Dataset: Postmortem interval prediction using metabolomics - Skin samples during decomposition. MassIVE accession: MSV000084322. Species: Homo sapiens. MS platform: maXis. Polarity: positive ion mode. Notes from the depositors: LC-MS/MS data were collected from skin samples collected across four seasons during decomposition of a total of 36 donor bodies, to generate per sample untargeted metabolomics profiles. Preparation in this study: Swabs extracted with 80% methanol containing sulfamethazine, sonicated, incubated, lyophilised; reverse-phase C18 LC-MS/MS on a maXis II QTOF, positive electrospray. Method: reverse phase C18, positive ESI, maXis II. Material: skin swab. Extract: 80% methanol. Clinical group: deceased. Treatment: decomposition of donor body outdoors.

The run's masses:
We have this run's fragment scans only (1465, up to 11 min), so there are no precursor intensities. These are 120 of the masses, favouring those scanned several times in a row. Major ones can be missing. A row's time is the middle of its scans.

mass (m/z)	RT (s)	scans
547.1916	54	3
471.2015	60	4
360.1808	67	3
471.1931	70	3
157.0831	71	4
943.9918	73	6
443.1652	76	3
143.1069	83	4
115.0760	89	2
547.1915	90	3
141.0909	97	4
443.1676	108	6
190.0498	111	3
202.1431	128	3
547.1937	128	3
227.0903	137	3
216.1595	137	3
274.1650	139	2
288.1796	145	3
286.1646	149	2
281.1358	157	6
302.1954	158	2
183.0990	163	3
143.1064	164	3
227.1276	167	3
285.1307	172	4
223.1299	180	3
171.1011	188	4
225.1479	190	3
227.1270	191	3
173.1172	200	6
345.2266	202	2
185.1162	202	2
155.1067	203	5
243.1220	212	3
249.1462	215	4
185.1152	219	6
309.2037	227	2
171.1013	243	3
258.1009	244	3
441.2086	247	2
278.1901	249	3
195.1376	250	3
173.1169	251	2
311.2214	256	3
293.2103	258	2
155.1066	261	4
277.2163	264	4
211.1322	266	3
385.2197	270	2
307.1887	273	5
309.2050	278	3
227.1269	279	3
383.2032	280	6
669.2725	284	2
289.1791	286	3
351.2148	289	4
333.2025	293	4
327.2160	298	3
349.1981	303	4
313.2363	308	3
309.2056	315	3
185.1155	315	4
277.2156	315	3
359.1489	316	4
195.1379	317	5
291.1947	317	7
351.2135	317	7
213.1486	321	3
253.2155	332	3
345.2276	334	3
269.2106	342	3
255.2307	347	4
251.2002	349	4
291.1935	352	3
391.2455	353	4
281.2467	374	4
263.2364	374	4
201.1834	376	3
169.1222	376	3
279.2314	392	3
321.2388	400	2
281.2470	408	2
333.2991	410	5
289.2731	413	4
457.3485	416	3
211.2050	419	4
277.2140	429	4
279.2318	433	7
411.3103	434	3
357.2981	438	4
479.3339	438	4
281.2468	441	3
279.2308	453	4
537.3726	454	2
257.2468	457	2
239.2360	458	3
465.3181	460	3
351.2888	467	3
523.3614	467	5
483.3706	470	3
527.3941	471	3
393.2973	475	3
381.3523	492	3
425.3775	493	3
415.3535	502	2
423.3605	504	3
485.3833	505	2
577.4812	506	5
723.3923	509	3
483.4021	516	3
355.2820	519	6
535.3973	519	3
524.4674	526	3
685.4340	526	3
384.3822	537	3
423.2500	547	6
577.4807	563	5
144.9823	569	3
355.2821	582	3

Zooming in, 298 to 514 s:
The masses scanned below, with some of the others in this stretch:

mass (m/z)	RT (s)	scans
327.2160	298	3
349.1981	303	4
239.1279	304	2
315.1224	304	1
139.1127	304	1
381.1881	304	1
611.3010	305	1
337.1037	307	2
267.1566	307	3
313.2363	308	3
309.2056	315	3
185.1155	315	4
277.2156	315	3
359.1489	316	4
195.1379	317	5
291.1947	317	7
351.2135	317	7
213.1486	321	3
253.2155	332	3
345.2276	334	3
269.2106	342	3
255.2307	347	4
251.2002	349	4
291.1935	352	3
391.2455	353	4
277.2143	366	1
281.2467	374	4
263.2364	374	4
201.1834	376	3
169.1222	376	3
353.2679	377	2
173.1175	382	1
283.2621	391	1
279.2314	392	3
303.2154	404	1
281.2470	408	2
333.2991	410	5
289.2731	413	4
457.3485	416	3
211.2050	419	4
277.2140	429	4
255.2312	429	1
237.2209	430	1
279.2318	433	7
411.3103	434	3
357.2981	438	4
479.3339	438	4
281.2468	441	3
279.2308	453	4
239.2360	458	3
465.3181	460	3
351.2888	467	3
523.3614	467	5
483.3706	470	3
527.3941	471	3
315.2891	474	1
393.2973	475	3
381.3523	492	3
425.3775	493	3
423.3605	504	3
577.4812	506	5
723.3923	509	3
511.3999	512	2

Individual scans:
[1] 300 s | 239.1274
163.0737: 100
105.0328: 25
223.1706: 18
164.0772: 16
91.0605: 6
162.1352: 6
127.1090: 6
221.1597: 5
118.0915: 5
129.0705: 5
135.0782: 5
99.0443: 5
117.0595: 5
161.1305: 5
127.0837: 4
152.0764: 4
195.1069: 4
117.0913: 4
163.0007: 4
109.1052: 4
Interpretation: C13H19O4+; most likely C13H18O4 as [M+H]+. No structure assigned.
Chance of each structure for C13H18O4 [M+H]+: 1-(2-hydroxypropoxy)propan-2-yl benzoate, CC(O)COCC(C)OC(=O)c1ccccc1: 0.06 | 1-(1-hydroxypropan-2-yloxy)propan-2-yl benzoate, CC(CO)OCC(C)OC(=O)c1ccccc1: 0.04 | not listed: 0.90
Peaks: 99.0443 C5H7O2+ | 105.0328 C7H5O+ | 117.0913 C6H13O2+ | 129.0705 C10H9+ | 163.0737 C10H11O2+ (loss of C3H8O2)

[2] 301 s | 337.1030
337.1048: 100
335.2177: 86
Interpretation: Tentative composition C18H18NaO5+. Another ion of the same compound would help confirm this.

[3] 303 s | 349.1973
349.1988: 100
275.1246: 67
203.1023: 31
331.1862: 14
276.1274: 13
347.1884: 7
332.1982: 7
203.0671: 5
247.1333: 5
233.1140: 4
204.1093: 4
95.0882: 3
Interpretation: Tentative composition C20H29O5+. This scan alone may not settle the call.

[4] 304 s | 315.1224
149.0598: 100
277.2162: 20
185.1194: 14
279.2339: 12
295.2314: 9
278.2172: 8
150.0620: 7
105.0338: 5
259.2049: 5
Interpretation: Tentative composition C18H19O5+.
Chance of each structure for C18H18O5 [M+H]+: Diethylene glycol dibenzoate, O=C(OCCOCCOC(=O)c1ccccc1)c1ccccc1: 0.21 | not listed: 0.79
Peaks: 105.0338 C7H5O+ | 149.0598 C9H9O2+

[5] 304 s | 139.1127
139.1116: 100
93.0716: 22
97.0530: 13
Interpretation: C9H15O+; most likely C9H14O as [M+H]+. No structure assigned. This scan alone may not settle the call.
Chance of each structure for C9H14O [M+H]+: Isophorone, CC1=CC(=O)CC(C)(C)C1: 0.11 | 5-ethyl-3-methylcyclohex-2-en-1-one, CCC1CC(=O)C=C(C)C1: 0.05 | 6-ethyl-4-methylcyclohex-2-en-1-one, CCC1CC(C)C=CC1=O: 0.03 | not listed: 0.81
Peaks: 93.0716 C7H9+ (loss of C2H6O) | 139.1116 C9H15O+ (precursor)

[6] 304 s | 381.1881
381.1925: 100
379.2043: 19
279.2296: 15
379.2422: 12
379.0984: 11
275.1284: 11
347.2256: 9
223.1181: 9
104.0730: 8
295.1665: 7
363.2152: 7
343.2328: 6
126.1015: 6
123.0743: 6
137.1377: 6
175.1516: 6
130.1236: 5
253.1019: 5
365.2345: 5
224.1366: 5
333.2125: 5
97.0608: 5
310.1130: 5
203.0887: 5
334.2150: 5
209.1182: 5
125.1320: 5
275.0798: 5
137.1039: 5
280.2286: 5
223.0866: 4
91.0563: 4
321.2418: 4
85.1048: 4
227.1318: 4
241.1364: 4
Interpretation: Small ions: 125.1320 C9H17+.

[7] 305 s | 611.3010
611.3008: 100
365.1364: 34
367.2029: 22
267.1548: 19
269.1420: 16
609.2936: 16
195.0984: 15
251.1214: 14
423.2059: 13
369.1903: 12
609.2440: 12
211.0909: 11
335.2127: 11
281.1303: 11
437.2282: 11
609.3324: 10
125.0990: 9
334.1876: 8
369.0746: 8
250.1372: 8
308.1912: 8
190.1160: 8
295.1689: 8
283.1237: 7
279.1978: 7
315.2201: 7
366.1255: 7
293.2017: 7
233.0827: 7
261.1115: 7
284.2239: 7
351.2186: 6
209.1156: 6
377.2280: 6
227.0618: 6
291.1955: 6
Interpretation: The ion is C29H48NaO12+. Another ion of the same compound would help confirm this.

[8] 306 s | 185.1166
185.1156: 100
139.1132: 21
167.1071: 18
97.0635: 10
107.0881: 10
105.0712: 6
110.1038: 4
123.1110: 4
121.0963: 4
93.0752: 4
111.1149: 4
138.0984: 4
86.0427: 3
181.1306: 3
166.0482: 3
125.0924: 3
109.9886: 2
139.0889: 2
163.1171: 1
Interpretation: C10H17O3+; most likely C10H16O3 as [M+H]+. No structure assigned.
Peaks: 97.0635 C6H9O+ (loss of C4H8O2) | 105.0712 C8H9+ | 139.1132 C9H15O+ (loss of CH2O2) | 167.1071 C10H15O2+ (loss of H2O) | 185.1156 C10H17O3+ (precursor)

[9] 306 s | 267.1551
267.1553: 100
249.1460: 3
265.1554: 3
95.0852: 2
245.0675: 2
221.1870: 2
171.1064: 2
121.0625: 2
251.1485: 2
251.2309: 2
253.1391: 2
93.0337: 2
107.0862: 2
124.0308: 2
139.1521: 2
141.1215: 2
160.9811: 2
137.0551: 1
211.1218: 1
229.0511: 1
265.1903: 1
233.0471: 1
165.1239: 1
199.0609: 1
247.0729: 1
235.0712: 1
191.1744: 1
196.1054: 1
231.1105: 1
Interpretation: Tentative composition C13H24NaO4+. Another ion of the same compound would help confirm this.

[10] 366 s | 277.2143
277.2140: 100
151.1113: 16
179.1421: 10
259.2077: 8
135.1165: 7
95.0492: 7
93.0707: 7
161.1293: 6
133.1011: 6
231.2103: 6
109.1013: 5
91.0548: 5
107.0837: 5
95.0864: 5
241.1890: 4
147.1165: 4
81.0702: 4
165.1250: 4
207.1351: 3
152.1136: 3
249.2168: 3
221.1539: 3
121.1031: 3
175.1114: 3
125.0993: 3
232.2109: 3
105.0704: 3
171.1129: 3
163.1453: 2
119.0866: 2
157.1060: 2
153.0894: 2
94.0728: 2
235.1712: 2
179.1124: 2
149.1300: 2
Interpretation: The ion is C18H29O2+.
Peaks: 81.0702 C6H9+ | 91.0548 C7H7+ | 93.0707 C7H9+ | 95.0492 C6H7O+ | 95.0864 C7H11+ | 105.0704 C8H9+ | 109.1013 C8H13+ | 119.0866 C9H11+ | 133.1011 C10H13+ | 135.1165 C10H15+ | 147.1165 C11H15+ | 151.1113 C10H15O+ | 153.0894 C9H13O2+ | 175.1114 C12H15O+ | 179.1421 C12H19O+ (loss of C6H10O) | 221.1539 C14H21O2+ (loss of C4H8) | 231.2103 C17H27+ (loss of CH2O2) | 235.1712 C15H23O2+ (loss of C3H6) | 259.2077 C18H27O+ (loss of H2O) | 277.2140 C18H29O2+ (precursor)

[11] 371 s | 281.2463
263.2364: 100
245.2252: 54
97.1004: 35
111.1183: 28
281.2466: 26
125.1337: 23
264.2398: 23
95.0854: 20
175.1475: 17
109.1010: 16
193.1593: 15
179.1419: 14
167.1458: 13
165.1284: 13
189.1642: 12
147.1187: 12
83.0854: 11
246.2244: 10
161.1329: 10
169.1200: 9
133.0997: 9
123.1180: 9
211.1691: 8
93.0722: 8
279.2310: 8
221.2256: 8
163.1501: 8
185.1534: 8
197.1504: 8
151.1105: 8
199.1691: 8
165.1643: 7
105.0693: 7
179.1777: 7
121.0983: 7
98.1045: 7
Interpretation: The ion is C18H33O2+. Class: Fatty Acyls.
Peaks: 83.0854 C6H11+ | 95.0854 C7H11+ | 97.1004 C7H13+ | 105.0693 C8H9+ | 109.1010 C8H13+ | 111.1183 C8H15+ | 123.1180 C9H15+ | 125.1337 C9H17+ | 133.0997 C10H13+ | 151.1105 C10H15O+ | 163.1501 C12H19+ | 165.1284 C11H17O+ | 165.1643 C12H21+ | 179.1419 C12H19O+ | 179.1777 C13H23+ | 185.1534 C11H21O2+ (loss of C7H12) | 193.1593 C13H21O+ (loss of C5H12O) | 199.1691 C12H23O2+ (loss of C6H10) | 211.1691 C13H23O2+ (loss of C5H10) | 221.2256 C16H29+ (loss of C2H4O2) | 245.2252 C18H29+ (loss of 2 H2O) | 263.2364 C18H31O+ (loss of H2O) | 281.2466 C18H33O2+ (precursor)

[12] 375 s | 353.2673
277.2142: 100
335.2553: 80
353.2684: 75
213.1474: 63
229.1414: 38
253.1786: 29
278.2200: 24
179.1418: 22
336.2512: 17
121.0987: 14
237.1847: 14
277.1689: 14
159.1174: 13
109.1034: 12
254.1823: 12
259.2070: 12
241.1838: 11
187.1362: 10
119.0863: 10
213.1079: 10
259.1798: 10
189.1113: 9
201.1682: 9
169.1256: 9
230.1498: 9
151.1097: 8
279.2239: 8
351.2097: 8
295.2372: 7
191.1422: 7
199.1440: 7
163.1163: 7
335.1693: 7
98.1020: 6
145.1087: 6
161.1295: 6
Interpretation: Tentative composition C21H37O4+.
Peaks: 119.0863 C9H11+ | 159.1174 C12H15+ | 179.1418 C12H19O+ | 189.1113 C9H17O4+ | 191.1422 C13H19O+ | 213.1474 C12H21O3+ | 229.1414 C12H21O4+ | 237.1847 C15H25O2+ | 253.1786 C15H25O3+ | 259.2070 C18H27O+ | 277.2142 C18H29O2+ (loss of C3H8O2) | 335.2553 C21H35O3+ (loss of H2O) | 353.2684 C21H37O4+ (precursor)

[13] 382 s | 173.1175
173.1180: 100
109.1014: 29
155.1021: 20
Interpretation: C9H17O3+; most likely C9H16O3 as [M+H]+. No structure assigned.
Peaks: 109.1014 C8H13+ (loss of CH2O2 + H2O) | 173.1180 C9H17O3+ (precursor)

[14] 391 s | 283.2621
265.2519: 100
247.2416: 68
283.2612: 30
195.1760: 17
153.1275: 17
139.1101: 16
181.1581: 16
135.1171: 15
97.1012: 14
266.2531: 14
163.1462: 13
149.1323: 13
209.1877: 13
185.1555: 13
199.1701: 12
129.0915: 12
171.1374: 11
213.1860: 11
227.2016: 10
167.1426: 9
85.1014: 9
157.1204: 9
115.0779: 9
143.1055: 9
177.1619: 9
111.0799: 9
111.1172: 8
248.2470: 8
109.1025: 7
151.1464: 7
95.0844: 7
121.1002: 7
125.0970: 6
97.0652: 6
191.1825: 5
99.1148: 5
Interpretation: The ion is C18H35O2+.
Peaks: 85.1014 C6H13+ | 95.0844 C7H11+ | 97.0652 C6H9O+ | 97.1012 C7H13+ | 109.1025 C8H13+ | 111.0799 C7H11O+ | 111.1172 C8H15+ | 121.1002 C9H13+ | 125.0970 C8H13O+ | 129.0915 C7H13O2+ | 135.1171 C10H15+ | 139.1101 C9H15O+ | 143.1055 C8H15O2+ | 149.1323 C11H17+ | 153.1275 C10H17O+ | 167.1426 C11H19O+ | 171.1374 C10H19O2+ | 181.1581 C12H21O+ | 185.1555 C11H21O2+ (loss of C7H14) | 195.1760 C13H23O+ (loss of C5H12O) | 199.1701 C12H23O2+ (loss of C6H12) | 213.1860 C13H25O2+ (loss of C5H10) | 227.2016 C14H27O2+ (loss of C4H8) | 247.2416 C18H31+ (loss of 2 H2O) | 265.2519 C18H33O+ (loss of H2O) | 283.2612 C18H35O2+ (precursor)

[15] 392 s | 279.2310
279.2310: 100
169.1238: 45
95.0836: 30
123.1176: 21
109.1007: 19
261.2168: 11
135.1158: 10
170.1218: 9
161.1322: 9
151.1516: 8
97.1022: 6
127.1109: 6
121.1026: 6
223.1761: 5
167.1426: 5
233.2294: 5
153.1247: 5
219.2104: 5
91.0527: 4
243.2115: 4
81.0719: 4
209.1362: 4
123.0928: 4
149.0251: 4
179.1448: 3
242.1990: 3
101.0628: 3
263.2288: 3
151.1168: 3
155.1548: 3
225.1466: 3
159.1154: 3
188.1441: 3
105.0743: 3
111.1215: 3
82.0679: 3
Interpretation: The ion is C18H31O2+.
Peaks: 91.0527 C7H7+ | 97.1022 C7H13+ | 109.1007 C8H13+ | 121.1026 C9H13+ | 123.1176 C9H15+ | 127.1109 C8H15O+ | 135.1158 C10H15+ | 161.1322 C12H17+ | 167.1426 C11H19O+ | 169.1238 C10H17O2+ | 179.1448 C12H19O+ | 219.2104 C16H27+ (loss of C2H4O2) | 243.2115 C18H27+ (loss of 2 H2O) | 279.2310 C18H31O2+ (precursor)

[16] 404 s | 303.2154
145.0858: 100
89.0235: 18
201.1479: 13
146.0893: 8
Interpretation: C16H31O5+; most likely C16H30O5 as [M+H]+. No structure assigned.
Chance of each structure for C16H30O5 [M+H]+: dibutyl 2-butoxybutanedioate, CCCCOC(=O)CC(OCCCC)C(=O)OCCCC: 0.50 | bis(2-methylpropyl) 2-(2-methylpropoxy)butanedioate, CC(C)COC(=O)CC(OCC(C)C)C(=O)OCC(C)C: 0.15 | not listed: 0.35
Peaks: 89.0235 C3H5O3+ | 145.0858 C7H13O3+ | 201.1479 C11H21O3+

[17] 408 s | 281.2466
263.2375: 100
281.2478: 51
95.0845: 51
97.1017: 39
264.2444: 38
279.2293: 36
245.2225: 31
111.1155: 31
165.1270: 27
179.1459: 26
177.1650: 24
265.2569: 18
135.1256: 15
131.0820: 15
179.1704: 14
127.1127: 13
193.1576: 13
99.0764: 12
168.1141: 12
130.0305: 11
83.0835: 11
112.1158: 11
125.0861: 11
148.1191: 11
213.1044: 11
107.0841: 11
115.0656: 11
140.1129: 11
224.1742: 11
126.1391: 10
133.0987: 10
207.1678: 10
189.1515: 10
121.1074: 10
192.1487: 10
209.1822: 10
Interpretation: The ion is C18H33O2+.
Peaks: 95.0845 C7H11+ | 97.1017 C7H13+ | 107.0841 C8H11+ | 111.1155 C8H15+ | 127.1127 C8H15O+ | 165.1270 C11H17O+ | 177.1650 C13H21+ | 193.1576 C13H21O+ (loss of C5H12O) | 263.2375 C18H31O+ (loss of H2O) | 281.2478 C18H33O2+ (precursor)

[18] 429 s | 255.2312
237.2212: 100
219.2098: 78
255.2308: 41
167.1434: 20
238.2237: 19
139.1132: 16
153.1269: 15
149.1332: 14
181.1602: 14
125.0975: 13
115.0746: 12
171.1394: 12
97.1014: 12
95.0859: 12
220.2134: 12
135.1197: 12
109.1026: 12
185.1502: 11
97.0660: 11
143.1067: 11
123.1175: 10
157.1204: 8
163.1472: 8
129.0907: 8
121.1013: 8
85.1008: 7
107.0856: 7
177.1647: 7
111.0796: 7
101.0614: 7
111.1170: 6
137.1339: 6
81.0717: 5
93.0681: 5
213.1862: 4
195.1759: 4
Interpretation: The ion is C16H31O2+.
Peaks: 81.0717 C6H9+ | 85.1008 C6H13+ | 95.0859 C7H11+ | 97.0660 C6H9O+ | 97.1014 C7H13+ | 101.0614 C5H9O2+ | 107.0856 C8H11+ | 109.1026 C8H13+ | 111.0796 C7H11O+ | 111.1170 C8H15+ | 115.0746 C6H11O2+ | 121.1013 C9H13+ | 123.1175 C9H15+ | 125.0975 C8H13O+ | 129.0907 C7H13O2+ | 137.1339 C10H17+ | 139.1132 C9H15O+ | 143.1067 C8H15O2+ | 153.1269 C10H17O+ | 167.1434 C11H19O+ (loss of C5H12O) | 171.1394 C10H19O2+ (loss of C6H12) | 177.1647 C13H21+ | 181.1602 C12H21O+ (loss of C4H10O) | 195.1759 C13H23O+ (loss of C3H8O) | 213.1862 C13H25O2+ (loss of C3H6) | 219.2098 C16H27+ (loss of 2 H2O) | 237.2212 C16H29O+ (loss of H2O) | 255.2308 C16H31O2+ (precursor)

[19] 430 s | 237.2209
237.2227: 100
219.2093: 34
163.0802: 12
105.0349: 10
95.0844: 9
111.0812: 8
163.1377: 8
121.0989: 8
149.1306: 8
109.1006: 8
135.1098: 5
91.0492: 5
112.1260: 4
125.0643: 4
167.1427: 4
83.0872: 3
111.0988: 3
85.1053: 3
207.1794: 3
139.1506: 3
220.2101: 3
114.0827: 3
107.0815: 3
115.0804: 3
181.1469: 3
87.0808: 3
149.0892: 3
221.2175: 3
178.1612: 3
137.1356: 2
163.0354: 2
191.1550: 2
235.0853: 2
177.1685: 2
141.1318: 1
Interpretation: The ion is C16H29O+.
Peaks: 83.0872 C6H11+ | 87.0808 C5H11O+ | 95.0844 C7H11+ | 109.1006 C8H13+ | 111.0812 C7H11O+ | 167.1427 C11H19O+ (loss of C5H10) | 219.2093 C16H27+ (loss of H2O) | 237.2227 C16H29O+ (precursor)

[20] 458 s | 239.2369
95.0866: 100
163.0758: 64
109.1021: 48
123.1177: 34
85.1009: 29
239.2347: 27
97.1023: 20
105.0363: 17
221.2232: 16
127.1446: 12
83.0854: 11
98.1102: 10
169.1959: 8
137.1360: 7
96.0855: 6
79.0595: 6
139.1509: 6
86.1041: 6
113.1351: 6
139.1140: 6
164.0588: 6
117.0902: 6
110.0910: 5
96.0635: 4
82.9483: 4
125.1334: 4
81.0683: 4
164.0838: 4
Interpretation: The ion is C16H31O+. Class: Fatty Acyls.
Peaks: 81.0683 C6H9+ | 83.0854 C6H11+ | 85.1009 C6H13+ | 95.0866 C7H11+ | 97.1023 C7H13+ | 109.1021 C8H13+ | 123.1177 C9H15+ | 125.1334 C9H17+ | 169.1959 C12H25+ (loss of C4H6O) | 239.2347 C16H31O+ (precursor)

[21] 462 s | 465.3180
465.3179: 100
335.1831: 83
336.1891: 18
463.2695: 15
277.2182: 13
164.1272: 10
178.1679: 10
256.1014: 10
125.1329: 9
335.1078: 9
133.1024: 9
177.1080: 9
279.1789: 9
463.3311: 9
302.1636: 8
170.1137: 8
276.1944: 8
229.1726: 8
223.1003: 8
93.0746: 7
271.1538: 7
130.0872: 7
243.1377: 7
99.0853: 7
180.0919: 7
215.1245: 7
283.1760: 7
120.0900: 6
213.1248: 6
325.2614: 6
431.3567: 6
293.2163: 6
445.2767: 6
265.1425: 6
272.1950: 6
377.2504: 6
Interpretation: Small ions: 164.1272 C7H18NO3+, 125.1329 C9H17+.

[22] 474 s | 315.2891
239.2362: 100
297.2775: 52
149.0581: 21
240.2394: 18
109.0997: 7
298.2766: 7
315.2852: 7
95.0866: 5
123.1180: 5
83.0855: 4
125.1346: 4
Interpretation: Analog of Ceratodictyol (CCCCCCCCCCC(O)C=CCCCOCC(O)CO); mass difference -15.9949, -O. That gives C19H38O3 ([M+H]+). Suggests one oxygen fewer (a deoxy form). Treat the relationship as a lead only.
Peaks: 83.0855 C6H11+ | 95.0866 C7H11+ | 109.0997 C8H13+ | 123.1180 C9H15+ | 239.2362 C16H31O+ (loss of C3H8O2) | 297.2775 C19H37O2+ (loss of H2O)

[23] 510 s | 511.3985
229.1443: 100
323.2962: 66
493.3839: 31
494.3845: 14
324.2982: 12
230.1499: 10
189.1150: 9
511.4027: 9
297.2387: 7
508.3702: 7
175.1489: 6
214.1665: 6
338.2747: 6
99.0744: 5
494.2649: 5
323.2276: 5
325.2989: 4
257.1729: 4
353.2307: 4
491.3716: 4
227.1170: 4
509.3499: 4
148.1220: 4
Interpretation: C30H55O6+; most likely C30H54O6 as [M+H]+. No structure assigned.
Chance of each structure for C30H54O6 [M+H]+: CCCCCCCCC=CCCCCCCCC(=O)OCC(C)OC(=O)CCCCCCCC(=O)O (in silico): 0.05 | CCCCCCCCC=CCCCCCCCC(=O)OCCCOC(=O)CCCCCCCC(=O)O (in silico): 0.05 | CCCCCCCCC=CCCCCCCCC(=O)OC(C)COC(=O)CCCCCCCC(=O)O (in silico): 0.04 | not listed: 0.86
Peaks: 175.1489 C13H19+ | 229.1443 C12H21O4+ | 257.1729 C14H25O4+ | 323.2962 C21H39O2+ | 353.2307 C20H33O5+ | 493.3839 C30H53O5+ (loss of H2O) | 511.4027 C30H55O6+ (precursor)

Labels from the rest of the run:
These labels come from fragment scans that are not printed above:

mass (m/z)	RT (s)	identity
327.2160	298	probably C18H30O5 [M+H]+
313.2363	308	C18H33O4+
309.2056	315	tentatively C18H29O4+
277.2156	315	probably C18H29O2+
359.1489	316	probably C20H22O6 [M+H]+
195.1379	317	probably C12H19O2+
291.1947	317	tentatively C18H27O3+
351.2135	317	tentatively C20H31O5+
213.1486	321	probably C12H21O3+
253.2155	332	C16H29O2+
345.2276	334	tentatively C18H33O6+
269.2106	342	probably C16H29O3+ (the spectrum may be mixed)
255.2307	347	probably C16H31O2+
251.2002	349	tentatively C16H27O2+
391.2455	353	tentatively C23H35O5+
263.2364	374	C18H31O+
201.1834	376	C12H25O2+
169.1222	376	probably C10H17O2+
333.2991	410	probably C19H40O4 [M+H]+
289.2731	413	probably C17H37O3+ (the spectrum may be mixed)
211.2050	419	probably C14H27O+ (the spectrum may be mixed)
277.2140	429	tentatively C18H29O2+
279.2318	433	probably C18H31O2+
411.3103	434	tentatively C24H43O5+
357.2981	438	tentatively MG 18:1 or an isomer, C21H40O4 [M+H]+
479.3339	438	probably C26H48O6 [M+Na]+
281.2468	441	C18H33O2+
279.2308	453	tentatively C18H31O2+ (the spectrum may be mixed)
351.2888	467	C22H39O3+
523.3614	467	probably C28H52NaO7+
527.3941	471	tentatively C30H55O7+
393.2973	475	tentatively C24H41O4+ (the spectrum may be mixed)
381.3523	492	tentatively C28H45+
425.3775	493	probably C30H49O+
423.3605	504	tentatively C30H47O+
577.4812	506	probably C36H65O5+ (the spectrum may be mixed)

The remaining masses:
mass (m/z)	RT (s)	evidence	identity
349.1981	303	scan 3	tentatively C20H29O5+
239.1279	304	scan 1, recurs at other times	probably C13H18O4 [M+H]+ (perhaps background, or a peak's tail)
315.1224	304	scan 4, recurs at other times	tentatively C18H19O5+ (perhaps background, or a peak's tail)
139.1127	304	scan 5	probably C9H14O [M+H]+
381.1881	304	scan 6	unknown
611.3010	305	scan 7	probably C29H48NaO12+
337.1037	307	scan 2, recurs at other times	tentatively C18H18NaO5+ (perhaps background, or a peak's tail)
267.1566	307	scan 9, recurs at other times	tentatively C13H24NaO4+ (perhaps background, or a peak's tail)
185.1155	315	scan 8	probably C10H16O3 [M+H]+
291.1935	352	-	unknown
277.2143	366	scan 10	C18H29O2+
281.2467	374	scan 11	C18H33O2+
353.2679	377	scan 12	tentatively C21H37O4+
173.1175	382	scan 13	probably C9H16O3 [M+H]+
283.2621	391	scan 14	C18H35O2+
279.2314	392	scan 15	C18H31O2+
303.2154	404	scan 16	probably C16H30O5 [M+H]+
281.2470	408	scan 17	C18H33O2+
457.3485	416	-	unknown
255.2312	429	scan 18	C16H31O2+
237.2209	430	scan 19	C16H29O+
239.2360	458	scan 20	C16H31O+
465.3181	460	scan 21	unknown
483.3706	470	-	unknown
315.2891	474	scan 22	probably C19H38O3 [M+H]+
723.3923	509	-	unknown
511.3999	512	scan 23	probably C30H54O6 [M+H]+